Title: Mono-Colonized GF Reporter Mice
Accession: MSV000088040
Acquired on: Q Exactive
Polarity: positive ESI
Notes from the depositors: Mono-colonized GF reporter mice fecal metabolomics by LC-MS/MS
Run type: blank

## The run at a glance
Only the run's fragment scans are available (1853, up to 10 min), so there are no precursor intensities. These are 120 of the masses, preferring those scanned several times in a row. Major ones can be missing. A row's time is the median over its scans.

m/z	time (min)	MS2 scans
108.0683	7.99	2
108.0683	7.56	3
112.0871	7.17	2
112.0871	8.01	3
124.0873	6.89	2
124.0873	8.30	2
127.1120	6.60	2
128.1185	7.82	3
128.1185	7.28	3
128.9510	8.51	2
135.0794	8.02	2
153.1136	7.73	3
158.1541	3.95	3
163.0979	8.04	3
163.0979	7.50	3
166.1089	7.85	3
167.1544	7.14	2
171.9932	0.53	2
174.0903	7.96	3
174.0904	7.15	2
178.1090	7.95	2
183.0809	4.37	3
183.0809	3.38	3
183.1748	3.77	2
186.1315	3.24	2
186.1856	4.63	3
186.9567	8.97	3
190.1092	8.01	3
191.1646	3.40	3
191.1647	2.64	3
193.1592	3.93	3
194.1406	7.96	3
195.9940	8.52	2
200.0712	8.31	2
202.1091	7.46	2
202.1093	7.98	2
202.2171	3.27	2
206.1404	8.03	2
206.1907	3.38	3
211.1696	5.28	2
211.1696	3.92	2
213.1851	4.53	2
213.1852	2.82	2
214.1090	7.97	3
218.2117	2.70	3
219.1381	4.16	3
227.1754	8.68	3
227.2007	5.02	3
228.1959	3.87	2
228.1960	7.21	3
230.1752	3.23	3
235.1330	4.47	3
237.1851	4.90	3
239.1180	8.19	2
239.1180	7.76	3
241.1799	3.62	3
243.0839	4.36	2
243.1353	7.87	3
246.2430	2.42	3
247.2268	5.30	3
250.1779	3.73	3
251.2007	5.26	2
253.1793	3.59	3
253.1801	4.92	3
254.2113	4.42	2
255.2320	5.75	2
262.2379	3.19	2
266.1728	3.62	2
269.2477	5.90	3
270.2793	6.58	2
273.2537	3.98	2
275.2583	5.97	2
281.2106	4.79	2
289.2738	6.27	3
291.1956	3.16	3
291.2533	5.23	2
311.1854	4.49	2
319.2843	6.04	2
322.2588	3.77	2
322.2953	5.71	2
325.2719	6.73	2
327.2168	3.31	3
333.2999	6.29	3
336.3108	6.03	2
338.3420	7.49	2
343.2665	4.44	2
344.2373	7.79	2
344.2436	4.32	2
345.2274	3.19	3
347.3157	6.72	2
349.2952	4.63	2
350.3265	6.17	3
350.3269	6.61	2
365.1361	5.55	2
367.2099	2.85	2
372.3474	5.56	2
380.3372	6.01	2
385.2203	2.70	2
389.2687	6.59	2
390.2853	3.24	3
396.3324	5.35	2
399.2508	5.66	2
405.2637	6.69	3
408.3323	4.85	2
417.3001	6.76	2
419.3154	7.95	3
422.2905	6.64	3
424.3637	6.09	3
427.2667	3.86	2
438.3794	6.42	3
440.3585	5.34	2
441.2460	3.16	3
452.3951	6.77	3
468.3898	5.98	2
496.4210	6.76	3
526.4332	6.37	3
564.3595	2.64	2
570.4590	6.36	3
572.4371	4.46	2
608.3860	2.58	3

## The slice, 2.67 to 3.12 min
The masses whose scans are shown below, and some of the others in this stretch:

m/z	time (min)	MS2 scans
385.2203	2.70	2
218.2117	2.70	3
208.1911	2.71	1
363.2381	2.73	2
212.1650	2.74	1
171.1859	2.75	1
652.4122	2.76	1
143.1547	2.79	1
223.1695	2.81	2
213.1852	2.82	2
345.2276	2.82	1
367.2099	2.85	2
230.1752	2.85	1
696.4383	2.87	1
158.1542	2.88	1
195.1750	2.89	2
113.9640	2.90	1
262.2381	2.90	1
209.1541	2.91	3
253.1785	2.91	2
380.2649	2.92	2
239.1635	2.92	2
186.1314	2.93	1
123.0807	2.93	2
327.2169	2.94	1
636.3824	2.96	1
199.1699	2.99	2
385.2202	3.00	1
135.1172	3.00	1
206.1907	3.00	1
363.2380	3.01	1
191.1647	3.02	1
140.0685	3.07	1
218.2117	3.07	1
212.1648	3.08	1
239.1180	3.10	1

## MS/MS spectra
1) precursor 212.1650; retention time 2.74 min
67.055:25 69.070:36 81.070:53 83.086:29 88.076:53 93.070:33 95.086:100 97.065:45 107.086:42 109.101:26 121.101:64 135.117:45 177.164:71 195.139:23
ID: Composition C12H22NO2+; not identified further. (p = 0.99).
Assigned peaks: m/z 67.055 C5H7+; m/z 69.070 C5H9+; m/z 81.070 C6H9+; m/z 83.086 C6H11+; m/z 88.076 C4H10NO+; m/z 93.070 C7H9+; m/z 95.086 C7H11+; m/z 97.065 C6H9O+; m/z 107.086 C8H11+; m/z 109.101 C8H13+; m/z 135.117 C10H15+; m/z 195.139 C12H19O2+

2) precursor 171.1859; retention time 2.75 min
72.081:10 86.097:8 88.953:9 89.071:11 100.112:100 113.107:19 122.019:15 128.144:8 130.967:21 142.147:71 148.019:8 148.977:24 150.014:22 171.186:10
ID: Likely formula C10H22N2 ([M+H]+, ion C10H23N2+). (p = 0.86).
Assigned peaks: m/z 72.081 C4H10N+; m/z 86.097 C5H12N+; m/z 100.112 C6H14N+; m/z 113.107 C6H13N2+; m/z 128.144 C8H18N+; m/z 171.186 C10H23N2+ (precursor)
Ranked candidates for C10H22N2 [M+H]+: N,N,N',N'-tetraethylethene-1,2-diamine, CCN(C=CN(CC)CC)CC, p=17%; not listed, p=83%

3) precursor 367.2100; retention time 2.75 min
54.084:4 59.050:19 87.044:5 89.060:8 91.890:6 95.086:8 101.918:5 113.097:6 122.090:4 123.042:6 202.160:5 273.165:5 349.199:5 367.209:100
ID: [M+Na]+ of C18H32O6; a weak lead is delta14-9-PhytoF, CCC(O)C=CC(O)C1CC(O)C(CCCCCCCC(=O)O)O1 or something close to it. This ion alone may not settle the call. (p = 0.51).
Assigned peaks: m/z 59.050 C3H7O+; m/z 87.044 C4H7O2+; m/z 89.060 C4H9O2+; m/z 95.086 C7H11+; m/z 113.097 C7H13O+; m/z 123.042 C5H8NaO2+; m/z 349.199 C18H30NaO5+; m/z 367.209 C18H32NaO6+ (precursor)

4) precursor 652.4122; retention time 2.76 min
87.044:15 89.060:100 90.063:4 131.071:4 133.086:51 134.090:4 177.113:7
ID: Level 3: C28H58O15 | [M+NH4]+ | HO-PEG14-OH or isomer | OCCOCCOCCOCCOCCOCCOCCOCCOCCOCCOCCOCCOCCOCCO.
Assigned peaks: m/z 87.044 C4H7O2+; m/z 89.060 C4H9O2+; m/z 131.071 C6H11O3+; m/z 133.086 C6H13O3+; m/z 177.113 C8H17O4+

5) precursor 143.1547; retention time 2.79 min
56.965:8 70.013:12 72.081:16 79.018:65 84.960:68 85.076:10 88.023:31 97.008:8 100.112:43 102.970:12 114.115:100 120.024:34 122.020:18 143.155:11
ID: Likely formula C8H18N2 ([M+H]+, ion C8H19N2+). Much of the strong signal is not assigned to this ion.

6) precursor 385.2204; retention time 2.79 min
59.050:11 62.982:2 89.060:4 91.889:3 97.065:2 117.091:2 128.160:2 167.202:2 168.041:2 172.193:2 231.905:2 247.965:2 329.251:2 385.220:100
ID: Likely formula C18H34O7 ([M+Na]+, ion C18H34NaO7+). This ion alone may not settle the call. (p = 0.77).
Assigned peaks: m/z 59.050 C3H7O+; m/z 89.060 C4H9O2+; m/z 97.065 C6H9O+; m/z 117.091 C6H13O2+; m/z 168.041 C8H8O4+•; m/z 385.220 C18H34NaO7+ (precursor)

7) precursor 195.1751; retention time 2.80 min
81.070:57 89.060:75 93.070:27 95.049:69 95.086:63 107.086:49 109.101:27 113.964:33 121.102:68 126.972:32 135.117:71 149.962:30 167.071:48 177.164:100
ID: Composition C13H23O+; not identified further. (p = 0.92).
Assigned peaks: m/z 81.070 C6H9+; m/z 93.070 C7H9+; m/z 95.049 C6H7O+; m/z 95.086 C7H11+; m/z 107.086 C8H11+; m/z 109.101 C8H13+; m/z 135.117 C10H15+; m/z 177.164 C13H21+

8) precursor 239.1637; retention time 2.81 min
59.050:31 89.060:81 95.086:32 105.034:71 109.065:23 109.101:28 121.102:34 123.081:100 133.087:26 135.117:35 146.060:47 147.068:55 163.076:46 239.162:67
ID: Ion formula probably C14H23O3+. (p = 0.58).
Assigned peaks: m/z 59.050 C3H7O+; m/z 95.086 C7H11+; m/z 105.034 C7H5O+; m/z 109.065 C7H9O+; m/z 109.101 C8H13+; m/z 123.081 C8H11O+; m/z 135.117 C10H15+; m/z 239.162 C14H23O3+ (precursor)

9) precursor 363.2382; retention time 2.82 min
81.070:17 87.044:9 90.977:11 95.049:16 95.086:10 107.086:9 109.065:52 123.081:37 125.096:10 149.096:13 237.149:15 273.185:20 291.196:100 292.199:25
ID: Elutes with scan 6, and together they fit one molecule, C18H34O7, as [M+Na]+ there and [M+H]+ here. That would make the ion C18H35O7+.
Assigned peaks: m/z 81.070 C6H9+; m/z 87.044 C4H7O2+; m/z 95.049 C6H7O+; m/z 95.086 C7H11+; m/z 107.086 C8H11+; m/z 109.065 C7H9O+; m/z 123.081 C8H11O+; m/z 125.096 C8H13O+; m/z 149.096 C10H13O+; m/z 273.185 C18H25O2+; m/z 291.196 C18H27O3+

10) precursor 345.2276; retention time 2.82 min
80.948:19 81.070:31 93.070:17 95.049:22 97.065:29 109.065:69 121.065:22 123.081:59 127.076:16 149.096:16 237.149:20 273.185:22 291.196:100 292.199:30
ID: Elutes with scan 3, and the two masses fit one molecule, C18H32O6, as [M+Na]+ there and [M+H]+ here. [M+H]+ of C18H32O6; a weak lead is delta14-9-PhytoF, CCC(O)C=CC(O)C1CC(O)C(CCCCCCCC(=O)O)O1 or something close to it. (p = 0.61).
Assigned peaks: m/z 81.070 C6H9+; m/z 93.070 C7H9+; m/z 95.049 C6H7O+; m/z 97.065 C6H9O+; m/z 109.065 C7H9O+; m/z 121.065 C8H9O+; m/z 123.081 C8H11O+; m/z 127.076 C7H11O2+; m/z 149.096 C10H13O+; m/z 273.185 C18H25O2+; m/z 291.196 C18H27O3+
Ranked candidates for C18H32O6 [M+H]+: delta14-9-PhytoF, CCC(O)C=CC(O)C1CC(O)C(CCCCCCCC(=O)O)O1, p=10%; delta14-10-PhytoF, CCC(O)C=CC1OC(C(O)CCCCCCCC(=O)O)CC1O, p=5%; FA 18:2+4O, CCC(O)C1CC(O)C(C=CC(O)CCCCCCCC(=O)O)O1, p=4%; delta10-13-PhytoF, CCC1OC(C(O)C=CC(O)CCCCCCCC(=O)O)CC1O, p=3%; not listed, p=78%

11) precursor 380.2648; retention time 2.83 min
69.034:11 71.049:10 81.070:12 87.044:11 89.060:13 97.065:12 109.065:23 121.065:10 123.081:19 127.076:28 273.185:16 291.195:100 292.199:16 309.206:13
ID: Likely formula C18H34O7 ([M+NH4]+, ion C18H38NO7+). (p = 0.89).
Assigned peaks: m/z 69.034 C4H5O+; m/z 71.049 C4H7O+; m/z 81.070 C6H9+; m/z 87.044 C4H7O2+; m/z 89.060 C4H9O2+; m/z 97.065 C6H9O+; m/z 109.065 C7H9O+; m/z 121.065 C8H9O+; m/z 123.081 C8H11O+; m/z 127.076 C7H11O2+; m/z 291.195 C18H27O3+; m/z 309.206 C18H29O4+

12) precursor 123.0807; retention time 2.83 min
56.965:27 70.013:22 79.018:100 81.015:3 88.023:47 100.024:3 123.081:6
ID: Likely formula C8H10O ([M+H]+, ion C8H11O+). (p = 0.98).
Assigned peaks: m/z 79.018 C5H3O+; m/z 123.081 C8H11O+ (precursor)

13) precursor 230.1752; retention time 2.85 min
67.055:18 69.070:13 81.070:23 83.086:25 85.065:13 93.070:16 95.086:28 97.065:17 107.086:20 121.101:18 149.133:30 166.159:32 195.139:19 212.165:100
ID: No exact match. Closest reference: Dodecanedioic acid, O=C(O)CCCCCCCCCCC(=O)O ([M+H]+ 231.1591), shifted by -0.9840 (+HN -O). 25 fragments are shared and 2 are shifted. Likely C12H23NO3, observed as [M+H]+. Treat the relationship as a lead only.
Assigned peaks: m/z 67.055 C5H7+; m/z 69.070 C5H9+; m/z 81.070 C6H9+; m/z 83.086 C6H11+; m/z 85.065 C5H9O+; m/z 93.070 C7H9+; m/z 95.086 C7H11+; m/z 97.065 C6H9O+; m/z 107.086 C8H11+; m/z 149.133 C11H17+; m/z 166.159 C11H20N+; m/z 195.139 C12H19O2+; m/z 212.165 C12H22NO2+

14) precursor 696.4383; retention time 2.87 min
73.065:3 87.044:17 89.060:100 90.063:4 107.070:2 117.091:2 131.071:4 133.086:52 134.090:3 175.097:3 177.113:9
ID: Likely HO-PEG15-OH, OCCOCCOCCOCCOCCOCCOCCOCCOCCOCCOCCOCCOCCOCCOCCO (C30H62O16, [M+NH4]+). (p = 0.89). Class: Organooxygen compounds.
Assigned peaks: m/z 87.044 C4H7O2+; m/z 89.060 C4H9O2+ (piece *CCOCCO); m/z 131.071 C6H11O3+; m/z 133.086 C6H13O3+ (piece *CCOCCOCCO); m/z 177.113 C8H17O4+ (piece *CCOCCOCCOCCO)
Ranked candidates for C30H62O16 [M+NH4]+: HO-PEG15-OH, OCCOCCOCCOCCOCCOCCOCCOCCOCCOCCOCCOCCOCCOCCOCCO, p=89%; not listed, p=11%

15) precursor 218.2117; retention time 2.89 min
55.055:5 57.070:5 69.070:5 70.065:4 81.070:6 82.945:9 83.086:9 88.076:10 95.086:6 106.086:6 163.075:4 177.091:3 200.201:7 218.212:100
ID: Ion formula probably C12H28NO2+. (p = 0.84).
Assigned peaks: m/z 55.055 C4H7+; m/z 57.070 C4H9+; m/z 69.070 C5H9+; m/z 70.065 C4H8N+; m/z 81.070 C6H9+; m/z 83.086 C6H11+; m/z 88.076 C4H10NO+; m/z 95.086 C7H11+; m/z 106.086 C4H12NO2+; m/z 200.201 C12H26NO+; m/z 218.212 C12H28NO2+ (precursor)

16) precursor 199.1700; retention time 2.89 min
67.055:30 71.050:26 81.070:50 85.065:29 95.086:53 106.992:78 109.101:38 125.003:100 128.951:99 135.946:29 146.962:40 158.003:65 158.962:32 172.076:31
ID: Likely formula C12H22O2 ([M+H]+, ion C12H23O2+). Much of the strong signal is not assigned to this ion.

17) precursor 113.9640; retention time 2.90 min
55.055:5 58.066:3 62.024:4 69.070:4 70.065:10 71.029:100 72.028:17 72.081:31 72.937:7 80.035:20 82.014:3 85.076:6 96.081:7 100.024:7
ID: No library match. No formula scored well.

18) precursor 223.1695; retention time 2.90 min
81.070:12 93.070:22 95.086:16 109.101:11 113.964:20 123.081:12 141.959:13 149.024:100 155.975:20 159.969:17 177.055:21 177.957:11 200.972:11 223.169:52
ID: Composition C14H23O2+; not identified further. Much of the strong signal is not assigned to this ion.

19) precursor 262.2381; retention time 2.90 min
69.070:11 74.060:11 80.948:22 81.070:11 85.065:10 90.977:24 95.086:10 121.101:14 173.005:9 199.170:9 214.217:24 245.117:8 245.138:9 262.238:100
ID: Ion formula probably C14H32NO3+. This scan alone may not settle the call. (p = 0.80).
Assigned peaks: m/z 69.070 C5H9+; m/z 74.060 C3H8NO+; m/z 81.070 C6H9+; m/z 85.065 C5H9O+; m/z 95.086 C7H11+; m/z 199.170 C12H23O2+; m/z 214.217 C13H28NO+; m/z 262.238 C14H32NO3+ (precursor)

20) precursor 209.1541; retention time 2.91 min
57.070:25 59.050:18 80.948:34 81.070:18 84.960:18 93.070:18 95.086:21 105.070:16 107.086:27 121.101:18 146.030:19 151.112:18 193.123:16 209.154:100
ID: Ion formula probably C13H21O2+. (p = 0.87).
Assigned peaks: m/z 57.070 C4H9+; m/z 59.050 C3H7O+; m/z 81.070 C6H9+; m/z 93.070 C7H9+; m/z 95.086 C7H11+; m/z 105.070 C8H9+; m/z 107.086 C8H11+; m/z 151.112 C10H15O+; m/z 193.123 C12H17O2+; m/z 209.154 C13H21O2+ (precursor)
Ranked candidates for C13H20O2 [M+H]+: CC(=O)C=CC12OC1(C)CCCC2(C)C, p=20%; not listed, p=80%

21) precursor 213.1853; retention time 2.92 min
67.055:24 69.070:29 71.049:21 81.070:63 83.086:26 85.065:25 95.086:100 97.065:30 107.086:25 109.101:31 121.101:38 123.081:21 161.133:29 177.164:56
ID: Composition C13H25O2+; not identified further. (p = 1.00).
Assigned peaks: m/z 67.055 C5H7+; m/z 69.070 C5H9+; m/z 71.049 C4H7O+; m/z 81.070 C6H9+; m/z 83.086 C6H11+; m/z 85.065 C5H9O+; m/z 95.086 C7H11+; m/z 97.065 C6H9O+; m/z 107.086 C8H11+; m/z 109.101 C8H13+; m/z 161.133 C12H17+; m/z 177.164 C13H21+

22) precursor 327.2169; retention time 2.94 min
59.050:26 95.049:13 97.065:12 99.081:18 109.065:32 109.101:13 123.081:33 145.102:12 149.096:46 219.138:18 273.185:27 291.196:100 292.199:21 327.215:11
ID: Appears at about the same time as scan 11, and the two masses fit one molecule, C18H34O7, as [M+NH4]+ there and [M+H-2H2O]+ here. The ion is then C18H31O5+.
Assigned peaks: m/z 59.050 C3H7O+; m/z 95.049 C6H7O+; m/z 97.065 C6H9O+; m/z 99.081 C6H11O+; m/z 109.065 C7H9O+; m/z 109.101 C8H13+; m/z 123.081 C8H11O+; m/z 145.102 C11H13+; m/z 149.096 C10H13O+; m/z 273.185 C18H25O2+; m/z 291.196 C18H27O3+; m/z 327.215 C18H31O5+ (precursor)

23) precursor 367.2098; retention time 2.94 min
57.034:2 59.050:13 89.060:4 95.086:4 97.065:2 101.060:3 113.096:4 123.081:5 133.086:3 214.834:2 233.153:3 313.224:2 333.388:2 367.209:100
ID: [M+Na]+ of C18H32O6; a weak lead is delta14-9-PhytoF, CCC(O)C=CC(O)C1CC(O)C(CCCCCCCC(=O)O)O1 or something close to it. This ion alone may not settle the call. (p = 0.57).
Assigned peaks: m/z 57.034 C3H5O+; m/z 59.050 C3H7O+; m/z 89.060 C4H9O2+; m/z 95.086 C7H11+; m/z 97.065 C6H9O+; m/z 101.060 C5H9O2+; m/z 113.096 C7H13O+; m/z 123.081 C8H11O+; m/z 133.086 C6H13O3+; m/z 367.209 C18H32NaO6+ (precursor)

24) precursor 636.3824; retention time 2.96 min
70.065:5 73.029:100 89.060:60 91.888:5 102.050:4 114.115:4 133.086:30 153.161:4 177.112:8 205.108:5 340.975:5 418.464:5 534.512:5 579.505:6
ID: Likely formula C27H54O15 ([M+NH4]+, ion C27H58NO15+). (p = 0.96). Class: Carboxylic acids and derivatives.
Assigned peaks: m/z 73.029 C3H5O2+; m/z 89.060 C4H9O2+; m/z 133.086 C6H13O3+; m/z 177.112 C8H17O4+; m/z 205.108 C9H17O5+
Ranked candidates for C27H54O15 [M+NH4]+: O=C(O)CCOCCOCCOCCOCCOCCOCCOCCOCCOCCOCCOCCOCCO, p=16%; O=COCCOCCOCCOCCOCCOCCOCCOCCOCCOCCOCCOCCOCCO (in silico), p=11%; COC(=O)COCCOCCOCCOCCOCCOCCOCCOCCOCCOCCOCCOCCO, p=7%; not listed, p=66%

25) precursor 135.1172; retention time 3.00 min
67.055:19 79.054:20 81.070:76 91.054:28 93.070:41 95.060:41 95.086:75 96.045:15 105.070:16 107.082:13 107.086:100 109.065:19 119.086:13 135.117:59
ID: Composition C10H15+; not identified further. (p = 0.99).
Assigned peaks: m/z 67.055 C5H7+; m/z 79.054 C6H7+; m/z 81.070 C6H9+; m/z 91.054 C7H7+; m/z 93.070 C7H9+; m/z 95.086 C7H11+; m/z 105.070 C8H9+; m/z 107.086 C8H11+; m/z 119.086 C9H11+; m/z 135.117 C10H15+ (precursor)

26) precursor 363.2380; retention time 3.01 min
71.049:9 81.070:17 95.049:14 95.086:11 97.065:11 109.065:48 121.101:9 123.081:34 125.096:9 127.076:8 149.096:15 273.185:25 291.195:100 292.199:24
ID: Likely formula C18H34O7 ([M+H]+, ion C18H35O7+). (p = 0.80).
Assigned peaks: m/z 71.049 C4H7O+; m/z 81.070 C6H9+; m/z 95.049 C6H7O+; m/z 95.086 C7H11+; m/z 97.065 C6H9O+; m/z 109.065 C7H9O+; m/z 123.081 C8H11O+; m/z 125.096 C8H13O+; m/z 127.076 C7H11O2+; m/z 149.096 C10H13O+; m/z 273.185 C18H25O2+; m/z 291.195 C18H27O3+

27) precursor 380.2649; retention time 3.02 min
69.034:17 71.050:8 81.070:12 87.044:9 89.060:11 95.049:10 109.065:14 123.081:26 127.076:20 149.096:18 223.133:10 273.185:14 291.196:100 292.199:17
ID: Likely formula C18H34O7 ([M+NH4]+, ion C18H38NO7+). (p = 0.90).
Assigned peaks: m/z 69.034 C4H5O+; m/z 71.050 C4H7O+; m/z 81.070 C6H9+; m/z 87.044 C4H7O2+; m/z 89.060 C4H9O2+; m/z 95.049 C6H7O+; m/z 109.065 C7H9O+; m/z 123.081 C8H11O+; m/z 127.076 C7H11O2+; m/z 149.096 C10H13O+; m/z 291.196 C18H27O3+

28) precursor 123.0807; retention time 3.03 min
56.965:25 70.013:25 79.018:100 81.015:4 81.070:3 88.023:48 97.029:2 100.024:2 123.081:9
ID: Likely formula C8H10O ([M+H]+, ion C8H11O+). (p = 0.98).
Assigned peaks: m/z 79.018 C5H3O+; m/z 123.081 C8H11O+ (precursor)

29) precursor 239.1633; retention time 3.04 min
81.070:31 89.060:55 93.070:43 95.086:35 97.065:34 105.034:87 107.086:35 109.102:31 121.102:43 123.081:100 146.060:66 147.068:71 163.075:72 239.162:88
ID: Ion formula probably C14H23O3+. (p = 0.59).
Assigned peaks: m/z 81.070 C6H9+; m/z 93.070 C7H9+; m/z 95.086 C7H11+; m/z 97.065 C6H9O+; m/z 105.034 C7H5O+; m/z 107.086 C8H11+; m/z 109.102 C8H13+; m/z 123.081 C8H11O+; m/z 239.162 C14H23O3+ (precursor)
Ranked candidates for C14H22O3 [M+H]+: 2-[(3S,4R)-4-methyl-2-oxo-3-(3-oxobutyl)cyclohexyl]propanal, CC(=O)CCC1C(=O)C(C(C)C=O)CCC1C, p=10%; 2,6-dimethyl-2,6-bis(2-oxopropyl)cyclohexan-1-one, CC(=O)CC1(C)CCCC(C)(CC(C)=O)C1=O, p=6%; not listed, p=84%

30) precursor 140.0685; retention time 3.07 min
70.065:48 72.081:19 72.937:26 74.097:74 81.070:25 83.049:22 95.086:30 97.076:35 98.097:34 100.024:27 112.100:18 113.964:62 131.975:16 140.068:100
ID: Ion formula probably C5H11NNaO2+. The call may need more than this one scan.

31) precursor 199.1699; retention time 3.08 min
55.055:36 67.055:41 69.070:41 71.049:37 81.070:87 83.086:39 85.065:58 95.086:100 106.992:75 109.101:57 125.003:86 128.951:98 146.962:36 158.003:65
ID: Likely formula C12H22O2 ([M+H]+, ion C12H23O2+). (p = 0.73).
Assigned peaks: m/z 55.055 C4H7+; m/z 67.055 C5H7+; m/z 69.070 C5H9+; m/z 71.049 C4H7O+; m/z 81.070 C6H9+; m/z 83.086 C6H11+; m/z 85.065 C5H9O+; m/z 95.086 C7H11+; m/z 109.101 C8H13+

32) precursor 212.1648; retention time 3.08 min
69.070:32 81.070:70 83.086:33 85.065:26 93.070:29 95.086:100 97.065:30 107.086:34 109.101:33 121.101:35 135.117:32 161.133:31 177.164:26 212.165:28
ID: Composition C12H22NO2+; not identified further. (p = 0.99).
Assigned peaks: m/z 69.070 C5H9+; m/z 81.070 C6H9+; m/z 83.086 C6H11+; m/z 85.065 C5H9O+; m/z 93.070 C7H9+; m/z 95.086 C7H11+; m/z 97.065 C6H9O+; m/z 107.086 C8H11+; m/z 109.101 C8H13+; m/z 135.117 C10H15+; m/z 212.165 C12H22NO2+ (precursor)

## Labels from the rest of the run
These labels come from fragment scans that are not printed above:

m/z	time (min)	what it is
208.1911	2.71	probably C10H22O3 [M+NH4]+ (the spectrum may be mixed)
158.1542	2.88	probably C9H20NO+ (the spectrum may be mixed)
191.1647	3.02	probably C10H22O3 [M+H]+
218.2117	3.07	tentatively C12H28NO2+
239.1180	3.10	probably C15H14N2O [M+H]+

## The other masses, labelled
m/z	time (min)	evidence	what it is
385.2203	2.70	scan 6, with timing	probably [M+Na]+ of the molecule that gives 363.2381 (C18H34O7)
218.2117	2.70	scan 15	tentatively C12H28NO2+
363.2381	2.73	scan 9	probably C18H34O7 [M+H]+
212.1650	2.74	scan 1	C12H22NO2+
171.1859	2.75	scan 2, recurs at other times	probably C10H22N2 [M+H]+ (perhaps background, or a peak's tail)
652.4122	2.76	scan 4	tentatively HO-PEG14-OH or an isomer, C28H58O15 [M+NH4]+, usually a lab contaminant
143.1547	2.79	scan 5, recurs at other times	probably C8H18N2 [M+H]+ (the spectrum may be mixed) (perhaps background, or a peak's tail)
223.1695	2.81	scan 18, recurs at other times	probably C14H23O2+ (the spectrum may be mixed) (perhaps background, or a peak's tail)
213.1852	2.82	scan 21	C13H25O2+
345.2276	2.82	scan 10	tentatively delta14-9-PhytoF or an isomer, C18H32O6 [M+H]+
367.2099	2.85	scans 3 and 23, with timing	probably [M+Na]+ of the molecule that gives 345.2276 (tentatively delta14-9-PhytoF or an isomer)
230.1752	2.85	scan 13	probably C12H23NO3 [M+H]+
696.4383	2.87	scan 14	likely HO-PEG15-OH, C30H62O16 [M+NH4]+, usually a lab contaminant
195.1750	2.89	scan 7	C13H23O+
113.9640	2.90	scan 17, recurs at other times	not assigned (perhaps background, or a peak's tail)
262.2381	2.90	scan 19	tentatively C14H32NO3+
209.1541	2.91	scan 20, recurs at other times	tentatively C13H21O2+ (perhaps background, or a peak's tail)
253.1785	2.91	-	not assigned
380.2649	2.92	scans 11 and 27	probably C18H34O7 [M+NH4]+
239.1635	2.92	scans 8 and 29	tentatively C14H23O3+
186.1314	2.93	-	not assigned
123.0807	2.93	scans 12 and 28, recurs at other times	probably C8H10O [M+H]+ (perhaps background, or a peak's tail)
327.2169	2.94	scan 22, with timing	probably [M+H-2H2O]+ of the molecule that gives 363.2380 (C18H34O7)
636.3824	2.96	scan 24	probably C27H54O15 [M+NH4]+
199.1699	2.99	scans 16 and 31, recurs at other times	probably C12H22O2 [M+H]+ (the spectrum may be mixed) (perhaps background, or a peak's tail)
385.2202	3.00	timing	probably [M+Na]+ of the molecule that gives 363.2380 (C18H34O7)
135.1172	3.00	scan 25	C10H15+
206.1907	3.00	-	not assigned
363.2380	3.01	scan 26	probably C18H34O7 [M+H]+
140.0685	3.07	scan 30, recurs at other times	tentatively C5H11NNaO2+ (perhaps background, or a peak's tail)
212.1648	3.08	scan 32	C12H22NO2+

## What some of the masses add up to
- At 2.73 min, 2 masses probably come from one molecule, C18H34O7: 363.2381 [M+H]+ and 385.2203 [M+Na]+.
- At 2.82 min, 2 masses probably come from one molecule, tentatively delta14-9-PhytoF or an isomer (C18H32O6): 345.2276 [M+H]+ and 367.2099 [M+Na]+.
- At 3.01 min, 3 masses probably come from one molecule, C18H34O7: 363.2380 [M+H]+, 385.2202 [M+Na]+ and 327.2169 [M+H-2H2O]+.